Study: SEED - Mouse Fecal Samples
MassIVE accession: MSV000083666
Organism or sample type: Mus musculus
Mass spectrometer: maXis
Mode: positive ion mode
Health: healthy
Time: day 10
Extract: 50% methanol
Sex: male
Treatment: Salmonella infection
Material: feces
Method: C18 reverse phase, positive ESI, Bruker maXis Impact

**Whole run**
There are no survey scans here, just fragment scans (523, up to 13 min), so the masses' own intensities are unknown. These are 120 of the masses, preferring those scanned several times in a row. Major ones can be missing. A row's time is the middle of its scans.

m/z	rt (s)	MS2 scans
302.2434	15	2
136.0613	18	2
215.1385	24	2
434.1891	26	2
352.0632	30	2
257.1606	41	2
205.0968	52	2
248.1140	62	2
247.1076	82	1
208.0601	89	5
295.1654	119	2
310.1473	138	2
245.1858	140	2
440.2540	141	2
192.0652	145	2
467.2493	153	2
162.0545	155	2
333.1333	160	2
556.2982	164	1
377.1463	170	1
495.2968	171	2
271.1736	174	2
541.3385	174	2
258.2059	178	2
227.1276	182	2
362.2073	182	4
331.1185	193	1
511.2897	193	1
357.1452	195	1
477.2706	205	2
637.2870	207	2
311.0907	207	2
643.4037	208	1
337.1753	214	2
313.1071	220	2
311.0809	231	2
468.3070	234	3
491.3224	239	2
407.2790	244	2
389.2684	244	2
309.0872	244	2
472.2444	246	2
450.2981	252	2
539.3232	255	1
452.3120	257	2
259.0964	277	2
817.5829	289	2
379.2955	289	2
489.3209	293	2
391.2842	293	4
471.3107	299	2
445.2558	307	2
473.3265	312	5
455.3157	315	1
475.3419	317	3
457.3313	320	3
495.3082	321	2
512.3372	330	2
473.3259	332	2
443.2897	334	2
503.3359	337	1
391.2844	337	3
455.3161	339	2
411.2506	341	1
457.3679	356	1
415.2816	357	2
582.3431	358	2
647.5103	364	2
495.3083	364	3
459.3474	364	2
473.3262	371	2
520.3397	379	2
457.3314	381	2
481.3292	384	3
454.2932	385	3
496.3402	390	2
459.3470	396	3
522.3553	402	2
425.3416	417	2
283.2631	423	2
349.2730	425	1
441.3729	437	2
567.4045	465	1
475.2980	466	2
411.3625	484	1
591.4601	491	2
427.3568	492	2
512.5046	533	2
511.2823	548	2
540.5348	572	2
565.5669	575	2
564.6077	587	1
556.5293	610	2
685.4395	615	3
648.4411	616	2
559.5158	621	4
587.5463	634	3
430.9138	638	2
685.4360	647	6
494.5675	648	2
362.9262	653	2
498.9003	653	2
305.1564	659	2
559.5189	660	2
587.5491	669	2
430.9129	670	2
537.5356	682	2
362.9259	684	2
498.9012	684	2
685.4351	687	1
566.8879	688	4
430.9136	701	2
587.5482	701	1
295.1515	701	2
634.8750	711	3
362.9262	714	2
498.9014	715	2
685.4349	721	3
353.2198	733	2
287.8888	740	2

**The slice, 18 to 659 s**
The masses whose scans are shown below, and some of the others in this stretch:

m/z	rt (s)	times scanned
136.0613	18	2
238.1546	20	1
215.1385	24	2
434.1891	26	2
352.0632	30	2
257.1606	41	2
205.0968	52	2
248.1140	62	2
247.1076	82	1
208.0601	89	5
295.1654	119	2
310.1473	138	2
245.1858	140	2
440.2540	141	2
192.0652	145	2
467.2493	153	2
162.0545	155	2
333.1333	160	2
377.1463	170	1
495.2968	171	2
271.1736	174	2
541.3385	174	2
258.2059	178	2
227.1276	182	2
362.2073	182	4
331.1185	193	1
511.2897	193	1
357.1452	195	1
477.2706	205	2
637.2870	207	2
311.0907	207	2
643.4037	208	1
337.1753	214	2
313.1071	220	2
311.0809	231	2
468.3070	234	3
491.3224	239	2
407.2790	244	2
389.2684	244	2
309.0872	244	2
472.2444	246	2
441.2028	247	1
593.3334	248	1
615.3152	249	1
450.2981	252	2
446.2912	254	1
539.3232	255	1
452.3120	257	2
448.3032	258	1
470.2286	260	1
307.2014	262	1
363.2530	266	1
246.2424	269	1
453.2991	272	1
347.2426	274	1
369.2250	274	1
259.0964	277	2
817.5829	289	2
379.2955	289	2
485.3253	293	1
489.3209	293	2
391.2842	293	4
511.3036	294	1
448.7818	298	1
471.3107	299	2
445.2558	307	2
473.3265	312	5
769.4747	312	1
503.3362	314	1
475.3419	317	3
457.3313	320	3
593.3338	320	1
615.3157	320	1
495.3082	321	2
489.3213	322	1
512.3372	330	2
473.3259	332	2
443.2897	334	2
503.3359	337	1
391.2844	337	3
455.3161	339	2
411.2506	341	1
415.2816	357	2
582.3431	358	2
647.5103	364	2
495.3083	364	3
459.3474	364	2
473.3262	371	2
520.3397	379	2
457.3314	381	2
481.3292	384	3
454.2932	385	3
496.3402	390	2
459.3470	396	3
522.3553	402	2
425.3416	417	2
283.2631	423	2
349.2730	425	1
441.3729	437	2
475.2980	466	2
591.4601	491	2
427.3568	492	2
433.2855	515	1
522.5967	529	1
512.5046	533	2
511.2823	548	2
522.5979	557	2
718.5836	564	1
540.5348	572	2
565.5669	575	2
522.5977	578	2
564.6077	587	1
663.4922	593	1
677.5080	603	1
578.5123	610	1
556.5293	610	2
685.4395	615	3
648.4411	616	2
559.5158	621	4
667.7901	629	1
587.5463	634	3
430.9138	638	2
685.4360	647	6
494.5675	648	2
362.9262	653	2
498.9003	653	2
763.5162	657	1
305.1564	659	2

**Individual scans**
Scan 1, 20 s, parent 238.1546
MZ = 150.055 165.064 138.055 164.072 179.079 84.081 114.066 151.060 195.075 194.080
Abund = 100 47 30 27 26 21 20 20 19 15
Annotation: Fragments with one fitting formula: 138.055 C7H8NO2+, 84.081 C5H10N+. Often a marker: 84.081 (lysine or pipecolate immonium); isomers are possible. No confident formula. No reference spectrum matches.

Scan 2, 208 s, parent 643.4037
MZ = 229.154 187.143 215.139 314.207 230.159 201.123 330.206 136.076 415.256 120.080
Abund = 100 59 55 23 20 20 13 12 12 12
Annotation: Best ion formula, uncertain: C30H55N6O9+. The call may need more than this one scan.
Peaks: 120.080 C8H10N+; 136.076 C8H10NO+; 187.143 C9H19N2O2+; 201.123 C9H17N2O3+; 215.139 C10H19N2O3+; 229.154 C11H21N2O3+; 314.207 C15H28N3O4+; 330.206 C20H28NO3+; 415.256 C21H37NO7+•

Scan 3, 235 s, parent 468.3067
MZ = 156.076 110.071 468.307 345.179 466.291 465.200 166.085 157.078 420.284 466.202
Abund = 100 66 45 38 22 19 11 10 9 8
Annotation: Likely formula C24H41N3O6 ([M+H]+, ion C24H42N3O6+). Likely class: Carboxylic acids and derivatives. This scan alone may not settle the call.
Peaks: 110.071 C5H8N3+; 156.076 C6H10N3O2+; 166.085 C9H12NO2+; 420.284 C23H38N3O4+ loss of CH4O2; 468.307 precursor

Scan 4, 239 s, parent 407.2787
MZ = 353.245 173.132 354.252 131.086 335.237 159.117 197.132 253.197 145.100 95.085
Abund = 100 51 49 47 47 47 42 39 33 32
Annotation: Neutral losses: 3 H2O to 353.245. Fragments with one fitting formula: 173.132 C13H17+, 131.086 C10H11+, 95.085 C7H11+. No confident formula. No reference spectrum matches.

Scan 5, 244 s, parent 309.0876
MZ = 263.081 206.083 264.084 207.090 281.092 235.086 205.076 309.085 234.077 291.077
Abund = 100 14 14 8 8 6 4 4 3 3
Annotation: Likely Flazin, O=C(O)c1cc2c([nH]c3ccccc32)c(-c2ccc(CO)o2)n1 (C17H12N2O4, [M+H]+). Likely class: Harmala alkaloids.
Peaks: 206.083 C14H10N2+•; 207.090 C14H11N2+; 235.086 C15H11N2O+ loss of C2H2O3; 263.081 C16H11N2O2+ loss of CH2O2; 281.092 C16H13N2O3+ loss of CO; 309.085 precursor
Ranked candidates for C17H12N2O4 [M+H]+: Flazin, O=C(O)c1cc2c([nH]c3ccccc32)c(-c2ccc(CO)o2)n1 (0.81); something else (0.19)

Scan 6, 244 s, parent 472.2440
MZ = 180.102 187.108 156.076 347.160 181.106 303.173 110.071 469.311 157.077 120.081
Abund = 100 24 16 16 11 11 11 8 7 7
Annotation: Likely formula C25H33N3O6 ([M+H]+, ion C25H34N3O6+).
Peaks: 110.071 C5H8N3+; 120.081 C8H10N+; 156.076 C6H10N3O2+; 180.102 C10H14NO2+; 187.108 C8H15N2O3+; 303.173 C22H23O+; 347.160 C18H23N2O5+

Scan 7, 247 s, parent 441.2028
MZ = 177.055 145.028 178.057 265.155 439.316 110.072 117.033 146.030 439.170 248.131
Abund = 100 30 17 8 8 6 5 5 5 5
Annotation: Likely Diferuloyl putrescine, COc1cc(C=CC(=O)NCCCCNC(=O)C=Cc2ccc(O)c(OC)c2)ccc1O (C24H28N2O6, [M+H]+). Likely class: Cinnamic acids and derivatives.
Peaks: 117.033 C8H5O+; 145.028 C9H5O2+; 177.055 C10H9O3+ feruloyl acylium
Ranked candidates for C24H28N2O6 [M+H]+: Diferuloyl putrescine, COc1cc(C=CC(=O)NCCCCNC(=O)C=Cc2ccc(O)c(OC)c2)ccc1O (0.81); something else (0.19)

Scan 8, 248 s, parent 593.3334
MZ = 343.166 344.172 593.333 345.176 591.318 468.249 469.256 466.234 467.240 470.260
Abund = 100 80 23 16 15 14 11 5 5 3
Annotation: Likely formula C33H44N4O6 ([M+H]+, ion C33H45N4O6+). Likely class: Tetrapyrroles and derivatives.
Peaks: 343.166 C22H21N3O+•; 344.172 C19H24N2O4+•; 593.333 precursor
Ranked candidates for C33H44N4O6 [M+H]+: CCC1=C(C)C(=O)NC1CC1=NC(=Cc2[nH]c(CC3NC(=O)C(CC)C3C)c(C)c2CCC(=O)O)C(CCC(=O)O)=C1C (in silico) (0.12); CCC=C(C)C(Cc1[nH]c(C=C2N=C(CC3NC(=O)C(C)=C3CC)C(C)=C2CCC(=O)O)c(CCC(=O)O)c1C)NC=O (0.04); something else (0.84)

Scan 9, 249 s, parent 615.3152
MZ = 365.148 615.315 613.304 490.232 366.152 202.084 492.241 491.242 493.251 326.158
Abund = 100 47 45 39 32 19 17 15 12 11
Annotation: Comes out with scan 8, and the two masses fit one molecule, C33H44N4O6, as [M+H]+ there and [M+Na]+ here. Tentatively Urobilinogen, CCC1=C(C)C(Cc2[nH]c(Cc3[nH]c(CC4NC(=O)C(C)=C4CC)c(C)c3CCC(=O)O)c(CCC(=O)O)c2C)NC1=O (C33H44N4O6, [M+Na]+). Likely class: Tetrapyrroles and derivatives.
Peaks: 202.084 C10H10N4O+•; 326.158 C16H24NO6+; 365.148 C21H21N2O4+; 490.232 C28H32N3O5+; 492.241 C32H32N2O3+•; 615.315 precursor
Ranked candidates for C33H44N4O6 [M+Na]+: Urobilinogen, CCC1=C(C)C(Cc2[nH]c(Cc3[nH]c(CC4NC(=O)C(C)=C4CC)c(C)c3CCC(=O)O)c(CCC(=O)O)c2C)NC1=O (0.57); CCC1=C(C)C(Cc2[nH]c(Cc3[nH]c(CC4NC(=O)C(CC)=C4C)c(C)c3CCC(=O)O)c(CCC(=O)O)c2C)NC1=O (0.05); something else (0.38)

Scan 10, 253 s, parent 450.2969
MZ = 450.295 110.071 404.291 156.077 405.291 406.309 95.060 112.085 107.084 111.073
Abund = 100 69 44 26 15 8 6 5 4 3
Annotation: Likely formula C24H39N3O5 ([M+H]+, ion C24H40N3O5+). Likely class: Carboxylic acids and derivatives.
Peaks: 95.060 C5H7N2+; 110.071 C5H8N3+; 156.077 C6H10N3O2+; 404.291 C23H38N3O3+ loss of CH2O2; 450.295 precursor

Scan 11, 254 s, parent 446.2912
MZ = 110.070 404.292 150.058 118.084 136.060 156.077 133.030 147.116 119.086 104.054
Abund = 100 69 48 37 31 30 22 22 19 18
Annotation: Fragments with one fitting formula: 156.077 C6H10N3O2+, 147.116 C11H15+. No confident formula. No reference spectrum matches.

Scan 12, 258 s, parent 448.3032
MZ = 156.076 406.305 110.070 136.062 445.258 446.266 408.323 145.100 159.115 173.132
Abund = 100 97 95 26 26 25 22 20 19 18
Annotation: Fragments with one fitting formula: 173.132 C13H17+, 156.076 C6H10N3O2+, 110.070 C5H8N3+. Often a marker: 110.070 (histidine immonium); isomers are possible. No confident formula. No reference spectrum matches.

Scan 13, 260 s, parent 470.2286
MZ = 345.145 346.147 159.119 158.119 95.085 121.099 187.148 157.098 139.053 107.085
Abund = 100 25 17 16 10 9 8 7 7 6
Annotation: Fragments with one fitting formula: 107.085 C8H11+. No confident formula. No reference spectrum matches.

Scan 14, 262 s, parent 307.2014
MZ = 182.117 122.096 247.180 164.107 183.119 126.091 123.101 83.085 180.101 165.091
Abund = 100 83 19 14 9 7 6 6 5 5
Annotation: Best ion formula, uncertain: C17H27N2O3+.
Peaks: 83.085 C6H11+; 122.096 C8H12N+; 126.091 C7H12NO+; 164.107 C10H14NO+; 165.091 C10H13O2+; 180.101 C10H14NO2+; 182.117 C10H16NO2+; 247.180 C15H23N2O+ loss of C2H4O2

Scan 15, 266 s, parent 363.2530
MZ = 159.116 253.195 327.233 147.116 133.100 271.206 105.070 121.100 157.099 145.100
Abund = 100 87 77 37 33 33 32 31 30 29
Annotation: Likely formula C22H34O4 ([M+H]+, ion C22H35O4+). Likely class: Steroids and steroid derivatives.
Peaks: 105.070 C8H9+; 121.100 C9H13+; 133.100 C10H13+; 145.100 C11H13+; 147.116 C11H15+; 159.116 C12H15+; 253.195 C19H25+; 271.206 C19H27O+ loss of C3H8O3
Ranked candidates: Dinorhyocholic acid, CC(C(=O)O)C1CCC2C3C(O)C(O)C4CC(O)CCC4(C)C3CCC12C as [M+H-H2O]+ (0.12); CC1C(=O)OC2CC3C4CCC5CC(O)C(O)CC5(C)C4CCC3(C)C21 as [M+H]+ (0.09); CC(C(=O)O)C1CCC2C3CCC4CC(O)CCC4(C)C3C(=O)CC12C as [M+H]+ (0.08); Dinoravicholic acid, CC(C(=O)O)C1C(O)CC2C3C(O)CC4CC(O)CCC4(C)C3CCC21C as [M+H-H2O]+ (0.07); something else (0.64)

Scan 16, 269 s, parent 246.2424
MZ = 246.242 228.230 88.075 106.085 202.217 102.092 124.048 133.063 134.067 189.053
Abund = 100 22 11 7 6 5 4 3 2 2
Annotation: The ion is C14H32NO2+. This scan alone may not settle the call.

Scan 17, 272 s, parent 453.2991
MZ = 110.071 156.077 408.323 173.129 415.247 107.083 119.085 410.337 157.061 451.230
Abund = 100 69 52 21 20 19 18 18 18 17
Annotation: Best ion formula, uncertain: C29H41O4+. Much of the strong signal is not assigned to this ion.

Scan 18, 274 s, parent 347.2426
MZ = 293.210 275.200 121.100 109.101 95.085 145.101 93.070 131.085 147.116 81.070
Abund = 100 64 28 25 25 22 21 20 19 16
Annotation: Likely formula C18H34O6 ([M+H]+, ion C18H35O6+). Likely class: Fatty Acyls.
Peaks: 81.070 C6H9+; 93.070 C7H9+; 95.085 C7H11+; 109.101 C8H13+; 131.085 C10H11+; 145.101 C11H13+; 147.116 C11H15+; 275.200 C18H27O2+; 293.210 C18H29O3+ loss of 3 H2O

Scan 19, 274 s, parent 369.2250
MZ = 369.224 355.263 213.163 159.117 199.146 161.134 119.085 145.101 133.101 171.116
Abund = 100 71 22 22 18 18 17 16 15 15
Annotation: Comes out with scan 18, and the two masses fit one molecule, C18H34O6, as [M+H]+ there and [M+Na]+ here. That would make the ion C18H34NaO6+.
Peaks: 119.085 C9H11+; 133.101 C10H13+; 145.101 C11H13+; 159.117 C12H15+; 171.116 C13H15+; 213.163 C16H21+; 369.224 precursor

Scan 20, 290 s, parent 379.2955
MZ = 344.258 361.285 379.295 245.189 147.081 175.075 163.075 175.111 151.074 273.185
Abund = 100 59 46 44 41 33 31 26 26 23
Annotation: Best ion formula, uncertain: C22H39N2O3+.
Peaks: 147.081 C10H11O+; 151.074 C9H11O2+; 163.075 C10H11O2+; 175.075 C11H11O2+; 175.111 C12H15O+; 245.189 C17H25O+; 344.258 C22H34NO2+ loss of H2O + NH3; 379.295 precursor

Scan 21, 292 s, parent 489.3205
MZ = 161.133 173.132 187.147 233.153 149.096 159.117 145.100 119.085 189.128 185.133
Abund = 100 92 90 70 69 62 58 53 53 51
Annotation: Likely formula C29H44O6 ([M+H]+, ion C29H45O6+).
Peaks: 119.085 C9H11+; 145.100 C11H13+; 149.096 C10H13O+; 159.117 C12H15+; 161.133 C12H17+; 173.132 C13H17+; 185.133 C14H17+; 187.147 C14H19+; 189.128 C13H17O+; 233.153 C15H21O2+

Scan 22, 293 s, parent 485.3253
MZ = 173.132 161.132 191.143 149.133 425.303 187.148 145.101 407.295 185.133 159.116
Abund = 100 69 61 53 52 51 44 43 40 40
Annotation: Likely formula C30H44O5 ([M+H]+, ion C30H45O5+).
Peaks: 145.101 C11H13+; 149.133 C11H17+; 159.116 C12H15+; 161.132 C12H17+; 173.132 C13H17+; 187.148 C14H19+; 191.143 C13H19O+; 425.303 C28H41O3+ loss of C2H4O2

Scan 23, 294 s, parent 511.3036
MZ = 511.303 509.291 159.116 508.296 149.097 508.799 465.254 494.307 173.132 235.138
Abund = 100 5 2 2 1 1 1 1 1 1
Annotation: Appears at about the same time as scan 21, and the two masses fit one molecule, C29H44O6, as [M+H]+ there and [M+Na]+ here. So this ion is probably C29H44NaO6+.

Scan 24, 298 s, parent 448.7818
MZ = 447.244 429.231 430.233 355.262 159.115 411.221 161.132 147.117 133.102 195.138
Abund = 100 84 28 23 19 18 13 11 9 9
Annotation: Fragments with one fitting formula: 161.132 C12H17+. No confident formula. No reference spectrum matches.

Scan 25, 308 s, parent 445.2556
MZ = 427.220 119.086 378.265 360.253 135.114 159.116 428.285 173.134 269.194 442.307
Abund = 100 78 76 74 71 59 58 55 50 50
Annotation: The ion is C24H38NaO6+.

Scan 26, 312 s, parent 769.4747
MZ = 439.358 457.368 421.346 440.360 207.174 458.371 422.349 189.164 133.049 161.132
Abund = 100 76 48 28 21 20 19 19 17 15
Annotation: Likely formula C41H68O13 ([M+H]+, ion C41H69O13+). Likely class: Prenol lipids.
Peaks: 133.049 C5H9O4+; 161.132 C12H17+; 189.164 C14H21+; 207.174 C14H23O+; 421.346 C30H45O+; 457.368 C30H49O3+

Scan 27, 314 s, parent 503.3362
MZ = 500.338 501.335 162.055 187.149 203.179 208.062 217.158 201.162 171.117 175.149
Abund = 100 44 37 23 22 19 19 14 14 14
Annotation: The ion is C30H47O6+. Much of the strong signal is not assigned to this ion.

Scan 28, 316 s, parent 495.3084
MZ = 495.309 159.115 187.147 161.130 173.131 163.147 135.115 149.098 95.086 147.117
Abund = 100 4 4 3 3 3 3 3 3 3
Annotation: Best ion formula, uncertain: C29H44NaO5+.
Peaks: 95.086 C7H11+; 147.117 C11H15+; 163.147 C12H19+; 173.131 C13H17+; 187.147 C14H19+; 495.309 precursor

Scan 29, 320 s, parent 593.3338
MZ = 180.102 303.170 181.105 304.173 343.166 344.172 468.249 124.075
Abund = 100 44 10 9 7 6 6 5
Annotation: Tentatively Urobilinogen, CCC1=C(C)C(Cc2[nH]c(Cc3[nH]c(CC4NC(=O)C(C)=C4CC)c(C)c3CCC(=O)O)c(CCC(=O)O)c2C)NC1=O (C33H44N4O6, [M+H]+). Likely class: Tetrapyrroles and derivatives.
Peaks: 124.075 C7H10NO+; 180.102 C10H14NO2+; 303.170 C17H23N2O3+; 468.249 C26H34N3O5+
Ranked candidates for C33H44N4O6 [M+H]+: Urobilinogen, CCC1=C(C)C(Cc2[nH]c(Cc3[nH]c(CC4NC(=O)C(C)=C4CC)c(C)c3CCC(=O)O)c(CCC(=O)O)c2C)NC1=O (0.65); CCC1=C(C)C(Cc2[nH]c(Cc3[nH]c(CC4NC(=O)C(CC)=C4C)c(C)c3CCC(=O)O)c(CCC(=O)O)c2C)NC1=O (0.06); something else (0.29)

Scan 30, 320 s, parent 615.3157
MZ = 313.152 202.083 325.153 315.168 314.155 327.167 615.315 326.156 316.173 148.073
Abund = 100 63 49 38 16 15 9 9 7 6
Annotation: Comes out with scan 29, and together they fit one molecule, C33H44N4O6, as [M+H]+ there and [M+Na]+ here. Tentatively Urobilinogen, CCC1=C(C)C(Cc2[nH]c(Cc3[nH]c(CC4NC(=O)C(C)=C4CC)c(C)c3CCC(=O)O)c(CCC(=O)O)c2C)NC1=O (C33H44N4O6, [M+Na]+). Likely class: Tetrapyrroles and derivatives.
Peaks: 148.073 C7H11NNaO+; 202.083 C10H13NNaO2+; 313.152 C16H22N2NaO3+; 315.168 C16H24N2NaO3+; 325.153 C19H21N2O3+; 615.315 precursor
Ranked candidates for C33H44N4O6 [M+Na]+: Urobilinogen, CCC1=C(C)C(Cc2[nH]c(Cc3[nH]c(CC4NC(=O)C(C)=C4CC)c(C)c3CCC(=O)O)c(CCC(=O)O)c2C)NC1=O (0.56); CCC1=C(C)C(Cc2[nH]c(Cc3[nH]c(CC4NC(=O)C(CC)=C4C)c(C)c3CCC(=O)O)c(CCC(=O)O)c2C)NC1=O (0.16); something else (0.28)

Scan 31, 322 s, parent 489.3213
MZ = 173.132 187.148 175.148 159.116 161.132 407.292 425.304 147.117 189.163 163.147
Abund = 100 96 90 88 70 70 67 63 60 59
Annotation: Likely formula C29H44O6 ([M+H]+, ion C29H45O6+).
Peaks: 147.117 C11H15+; 159.116 C12H15+; 161.132 C12H17+; 163.147 C12H19+; 173.132 C13H17+; 175.148 C13H19+; 187.148 C14H19+; 189.163 C14H21+; 407.292 C28H39O2+; 425.304 C28H41O3+ loss of CH2O2 + H2O
Ranked candidates for C29H44O6 [M+H]+: CC1(C)CCC2(C(=O)O)CCC3=C(CCC4C3(C)CCC3C4(C)CC(O)C(O)C3(C)C(=O)O)C2C1 (0.16); something else (0.84)

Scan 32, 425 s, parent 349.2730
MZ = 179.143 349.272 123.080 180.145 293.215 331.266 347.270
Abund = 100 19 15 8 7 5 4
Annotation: Tentatively 12,15-Epoxy-13,14-dimethyleicosa-10,12,14-trienoic acid, CCCCCc1oc(C=CCCCCCCCCC(=O)O)c(C)c1C or a related isomer (C22H36O3, [M+H]+).
Peaks: 123.080 C8H11O+; 179.143 C12H19O+

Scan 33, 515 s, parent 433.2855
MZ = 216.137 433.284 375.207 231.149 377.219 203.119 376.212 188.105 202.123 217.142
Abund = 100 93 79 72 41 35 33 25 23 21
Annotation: The ion is C28H37N2O2+. This scan alone may not settle the call.

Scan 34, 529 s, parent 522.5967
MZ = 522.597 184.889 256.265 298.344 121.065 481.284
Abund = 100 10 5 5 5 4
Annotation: Best ion formula, uncertain: C36H76N+.

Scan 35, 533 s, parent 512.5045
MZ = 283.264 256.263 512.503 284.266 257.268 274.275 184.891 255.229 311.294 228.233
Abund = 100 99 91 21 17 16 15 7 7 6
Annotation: The ion is C32H66NO3+. This scan alone may not settle the call.

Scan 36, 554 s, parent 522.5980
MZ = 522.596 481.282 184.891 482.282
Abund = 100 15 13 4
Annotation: Best ion formula, uncertain: C36H76N+.

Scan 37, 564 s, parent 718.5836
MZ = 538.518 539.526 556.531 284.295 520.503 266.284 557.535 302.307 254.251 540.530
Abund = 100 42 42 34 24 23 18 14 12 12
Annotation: Probably HexCer 34:0;O3, C40H79NO9, as [M+H]+.
Peaks: 266.284 C18H36N+; 538.518 C34H68NO3+

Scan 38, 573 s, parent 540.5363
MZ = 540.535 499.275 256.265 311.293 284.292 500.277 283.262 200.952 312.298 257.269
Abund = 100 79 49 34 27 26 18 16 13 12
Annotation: The ion is C34H70NO3+. This scan alone may not settle the call.

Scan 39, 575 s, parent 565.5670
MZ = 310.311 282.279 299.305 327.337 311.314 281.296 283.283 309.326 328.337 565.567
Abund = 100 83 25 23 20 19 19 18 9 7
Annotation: The ion is C36H73N2O2+.

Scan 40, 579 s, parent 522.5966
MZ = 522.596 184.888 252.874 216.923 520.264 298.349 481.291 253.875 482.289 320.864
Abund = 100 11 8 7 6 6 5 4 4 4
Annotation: Likely inorganic or metal-containing ion. This scan alone may not settle the call.

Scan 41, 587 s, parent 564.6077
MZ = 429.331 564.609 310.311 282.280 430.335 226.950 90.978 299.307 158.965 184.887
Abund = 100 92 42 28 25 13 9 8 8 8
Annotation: Likely inorganic or metal-containing ion. This scan alone may not settle the call.

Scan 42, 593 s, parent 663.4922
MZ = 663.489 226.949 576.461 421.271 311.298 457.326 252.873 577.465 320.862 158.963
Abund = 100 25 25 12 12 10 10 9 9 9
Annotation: The ion is C36H68N2NaO7+. This scan alone may not settle the call.

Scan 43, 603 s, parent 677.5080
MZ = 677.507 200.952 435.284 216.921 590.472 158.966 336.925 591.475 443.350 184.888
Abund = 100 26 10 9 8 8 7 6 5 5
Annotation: The ion is C37H70N2NaO7+. This scan alone may not settle the call.

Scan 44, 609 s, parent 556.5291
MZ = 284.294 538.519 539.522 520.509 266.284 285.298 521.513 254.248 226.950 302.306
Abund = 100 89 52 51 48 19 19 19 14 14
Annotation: Probably Cer 34:0;O3, C34H69NO4, as [M+H]+.
Peaks: 254.248 C16H32NO+; 266.284 C18H36N+; 284.294 C18H38NO+; 302.306 C18H40NO2+; 538.519 C34H68NO3+ loss of H2O

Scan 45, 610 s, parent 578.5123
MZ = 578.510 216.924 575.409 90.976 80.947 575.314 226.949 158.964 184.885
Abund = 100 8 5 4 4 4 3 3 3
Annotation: Elutes with scan 44, and together they fit one molecule, C34H69NO4, as [M+H]+ there and [M+Na]+ here. The ion is then C34H69NNaO4+.

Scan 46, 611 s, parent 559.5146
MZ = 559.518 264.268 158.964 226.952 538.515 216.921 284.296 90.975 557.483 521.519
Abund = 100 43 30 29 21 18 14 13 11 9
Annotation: Likely inorganic or metal-containing ion.

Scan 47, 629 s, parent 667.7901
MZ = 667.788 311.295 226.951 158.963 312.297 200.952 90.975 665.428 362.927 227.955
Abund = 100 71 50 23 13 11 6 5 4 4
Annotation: Likely inorganic or metal-containing ion.

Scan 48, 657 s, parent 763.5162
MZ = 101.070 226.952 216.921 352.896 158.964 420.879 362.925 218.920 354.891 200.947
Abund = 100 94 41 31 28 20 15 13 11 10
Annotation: Fragments with one fitting formula: 101.070 C4H9N2O+. No confident formula. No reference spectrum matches.

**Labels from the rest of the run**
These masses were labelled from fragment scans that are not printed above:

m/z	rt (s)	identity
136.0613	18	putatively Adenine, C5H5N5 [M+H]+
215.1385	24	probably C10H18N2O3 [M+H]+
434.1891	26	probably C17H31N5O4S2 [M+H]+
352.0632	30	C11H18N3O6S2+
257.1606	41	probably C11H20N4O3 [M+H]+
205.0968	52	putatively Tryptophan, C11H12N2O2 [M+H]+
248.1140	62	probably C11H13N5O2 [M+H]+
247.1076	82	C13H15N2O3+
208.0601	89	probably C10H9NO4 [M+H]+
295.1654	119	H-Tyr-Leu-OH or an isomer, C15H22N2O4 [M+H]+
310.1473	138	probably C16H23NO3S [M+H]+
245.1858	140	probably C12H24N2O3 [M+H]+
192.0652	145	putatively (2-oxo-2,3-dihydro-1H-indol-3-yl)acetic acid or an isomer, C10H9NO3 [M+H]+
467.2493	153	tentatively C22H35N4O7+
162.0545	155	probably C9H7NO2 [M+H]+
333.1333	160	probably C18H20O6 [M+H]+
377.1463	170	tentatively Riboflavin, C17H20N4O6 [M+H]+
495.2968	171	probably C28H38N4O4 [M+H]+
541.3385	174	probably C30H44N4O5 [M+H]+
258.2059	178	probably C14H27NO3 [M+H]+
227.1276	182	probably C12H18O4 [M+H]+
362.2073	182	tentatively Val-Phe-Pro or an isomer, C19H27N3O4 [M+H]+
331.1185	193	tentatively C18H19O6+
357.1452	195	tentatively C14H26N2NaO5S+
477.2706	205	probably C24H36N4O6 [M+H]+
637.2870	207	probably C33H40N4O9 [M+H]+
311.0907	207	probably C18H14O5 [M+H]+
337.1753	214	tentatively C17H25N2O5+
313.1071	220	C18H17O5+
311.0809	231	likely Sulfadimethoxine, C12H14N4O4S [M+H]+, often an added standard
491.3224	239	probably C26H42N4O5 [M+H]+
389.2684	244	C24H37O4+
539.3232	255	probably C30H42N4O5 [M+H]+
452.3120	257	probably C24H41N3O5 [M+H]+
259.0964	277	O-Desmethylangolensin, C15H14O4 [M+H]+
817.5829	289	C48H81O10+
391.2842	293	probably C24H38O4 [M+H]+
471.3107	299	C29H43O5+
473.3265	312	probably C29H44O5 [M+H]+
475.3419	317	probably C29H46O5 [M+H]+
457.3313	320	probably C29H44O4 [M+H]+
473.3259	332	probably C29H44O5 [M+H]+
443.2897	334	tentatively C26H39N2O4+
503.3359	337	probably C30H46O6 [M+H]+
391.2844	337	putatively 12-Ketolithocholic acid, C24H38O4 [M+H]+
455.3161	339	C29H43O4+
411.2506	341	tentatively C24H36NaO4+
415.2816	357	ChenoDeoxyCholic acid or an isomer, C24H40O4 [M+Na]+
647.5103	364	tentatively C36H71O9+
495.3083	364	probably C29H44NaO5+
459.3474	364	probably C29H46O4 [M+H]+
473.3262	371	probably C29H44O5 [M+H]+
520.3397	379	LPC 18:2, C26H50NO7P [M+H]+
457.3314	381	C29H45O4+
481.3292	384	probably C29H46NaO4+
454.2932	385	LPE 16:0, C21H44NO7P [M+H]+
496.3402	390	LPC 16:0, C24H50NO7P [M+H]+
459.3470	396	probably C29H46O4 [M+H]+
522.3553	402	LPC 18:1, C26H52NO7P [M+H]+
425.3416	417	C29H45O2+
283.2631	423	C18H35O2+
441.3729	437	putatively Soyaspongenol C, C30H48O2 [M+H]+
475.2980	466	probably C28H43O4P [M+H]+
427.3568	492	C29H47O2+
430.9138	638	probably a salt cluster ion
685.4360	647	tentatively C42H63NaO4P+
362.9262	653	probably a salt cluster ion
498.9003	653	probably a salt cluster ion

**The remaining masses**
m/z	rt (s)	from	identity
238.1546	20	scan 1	no label
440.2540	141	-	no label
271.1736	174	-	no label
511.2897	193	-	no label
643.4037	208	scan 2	tentatively C30H55N6O9+
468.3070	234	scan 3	probably C24H41N3O6 [M+H]+
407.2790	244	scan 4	no label
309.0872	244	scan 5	likely Flazin, C17H12N2O4 [M+H]+
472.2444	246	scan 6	probably C25H33N3O6 [M+H]+
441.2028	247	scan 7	likely Diferuloyl putrescine, C24H28N2O6 [M+H]+
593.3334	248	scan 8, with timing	probably [M+H]+ of the molecule that gives 615.3152 (tentatively Urobilinogen)
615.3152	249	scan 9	tentatively Urobilinogen, C33H44N4O6 [M+Na]+
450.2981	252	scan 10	probably C24H39N3O5 [M+H]+
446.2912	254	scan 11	no label
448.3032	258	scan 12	no label
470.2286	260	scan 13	no label
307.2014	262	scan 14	tentatively C17H27N2O3+
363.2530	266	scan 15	probably C22H34O4 [M+H]+
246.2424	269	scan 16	probably C14H32NO2+
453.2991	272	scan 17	tentatively C29H41O4+ (the spectrum may be mixed)
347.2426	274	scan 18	probably C18H34O6 [M+H]+
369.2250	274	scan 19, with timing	probably [M+Na]+ of the molecule that gives 347.2426 (C18H34O6)
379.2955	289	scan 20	tentatively C22H39N2O3+
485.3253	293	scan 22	probably C30H44O5 [M+H]+
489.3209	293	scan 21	probably C29H44O6 [M+H]+
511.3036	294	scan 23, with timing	probably [M+Na]+ of the molecule that gives 489.3209 (C29H44O6)
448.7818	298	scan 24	no label
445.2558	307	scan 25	probably C24H38NaO6+
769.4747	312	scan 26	probably C41H68O13 [M+H]+
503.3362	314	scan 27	probably C30H47O6+ (the spectrum may be mixed)
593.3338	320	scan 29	tentatively Urobilinogen, C33H44N4O6 [M+H]+
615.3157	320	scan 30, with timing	probably [M+Na]+ of the molecule that gives 593.3338 (tentatively Urobilinogen)
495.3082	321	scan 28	tentatively C29H44NaO5+
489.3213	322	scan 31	probably C29H44O6 [M+H]+
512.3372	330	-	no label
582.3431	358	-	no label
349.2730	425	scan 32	tentatively 12,15-Epoxy-13,14-dimethyleicosa-10,12,14-trienoic acid or an isomer, C22H36O3 [M+H]+
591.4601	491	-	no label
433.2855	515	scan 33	probably C28H37N2O2+
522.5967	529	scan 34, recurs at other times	tentatively C36H76N+ (perhaps background, or a peak's tail)
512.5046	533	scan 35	probably C32H66NO3+
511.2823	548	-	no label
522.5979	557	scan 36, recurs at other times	tentatively C36H76N+ (perhaps background, or a peak's tail)
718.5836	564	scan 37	likely HexCer 34:0;O3, C40H79NO9 [M+H]+
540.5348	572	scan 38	probably C34H70NO3+
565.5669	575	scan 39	probably C36H73N2O2+
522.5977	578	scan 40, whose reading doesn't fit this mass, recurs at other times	no label (perhaps background, or a peak's tail)
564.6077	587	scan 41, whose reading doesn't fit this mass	no label
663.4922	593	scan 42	probably C36H68N2NaO7+
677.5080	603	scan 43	probably C37H70N2NaO7+
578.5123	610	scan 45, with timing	probably [M+Na]+ of the molecule that gives 556.5293 (likely Cer 34:0;O3)
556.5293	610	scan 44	likely Cer 34:0;O3, C34H69NO4 [M+H]+
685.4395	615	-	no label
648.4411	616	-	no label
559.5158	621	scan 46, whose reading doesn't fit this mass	no label
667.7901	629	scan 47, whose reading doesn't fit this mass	no label
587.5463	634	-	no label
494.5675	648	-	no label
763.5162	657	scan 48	no label
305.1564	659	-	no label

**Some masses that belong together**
- At 249 s, 2 masses probably come from one molecule, tentatively Urobilinogen (C33H44N4O6): 615.3152 [M+Na]+ and 593.3334 [M+H]+.
- At 274 s, 2 masses probably come from one molecule, C18H34O6: 347.2426 [M+H]+ and 369.2250 [M+Na]+.
- At 293 s, 2 masses probably come from one molecule, C29H44O6: 489.3209 [M+H]+ and 511.3036 [M+Na]+.
- At 320 s, 2 masses probably come from one molecule, tentatively Urobilinogen (C33H44N4O6): 593.3338 [M+H]+ and 615.3157 [M+Na]+.
- At 610 s, 2 masses probably come from one molecule, likely Cer 34:0;O3 (C34H69NO4): 556.5293 [M+H]+ and 578.5123 [M+Na]+.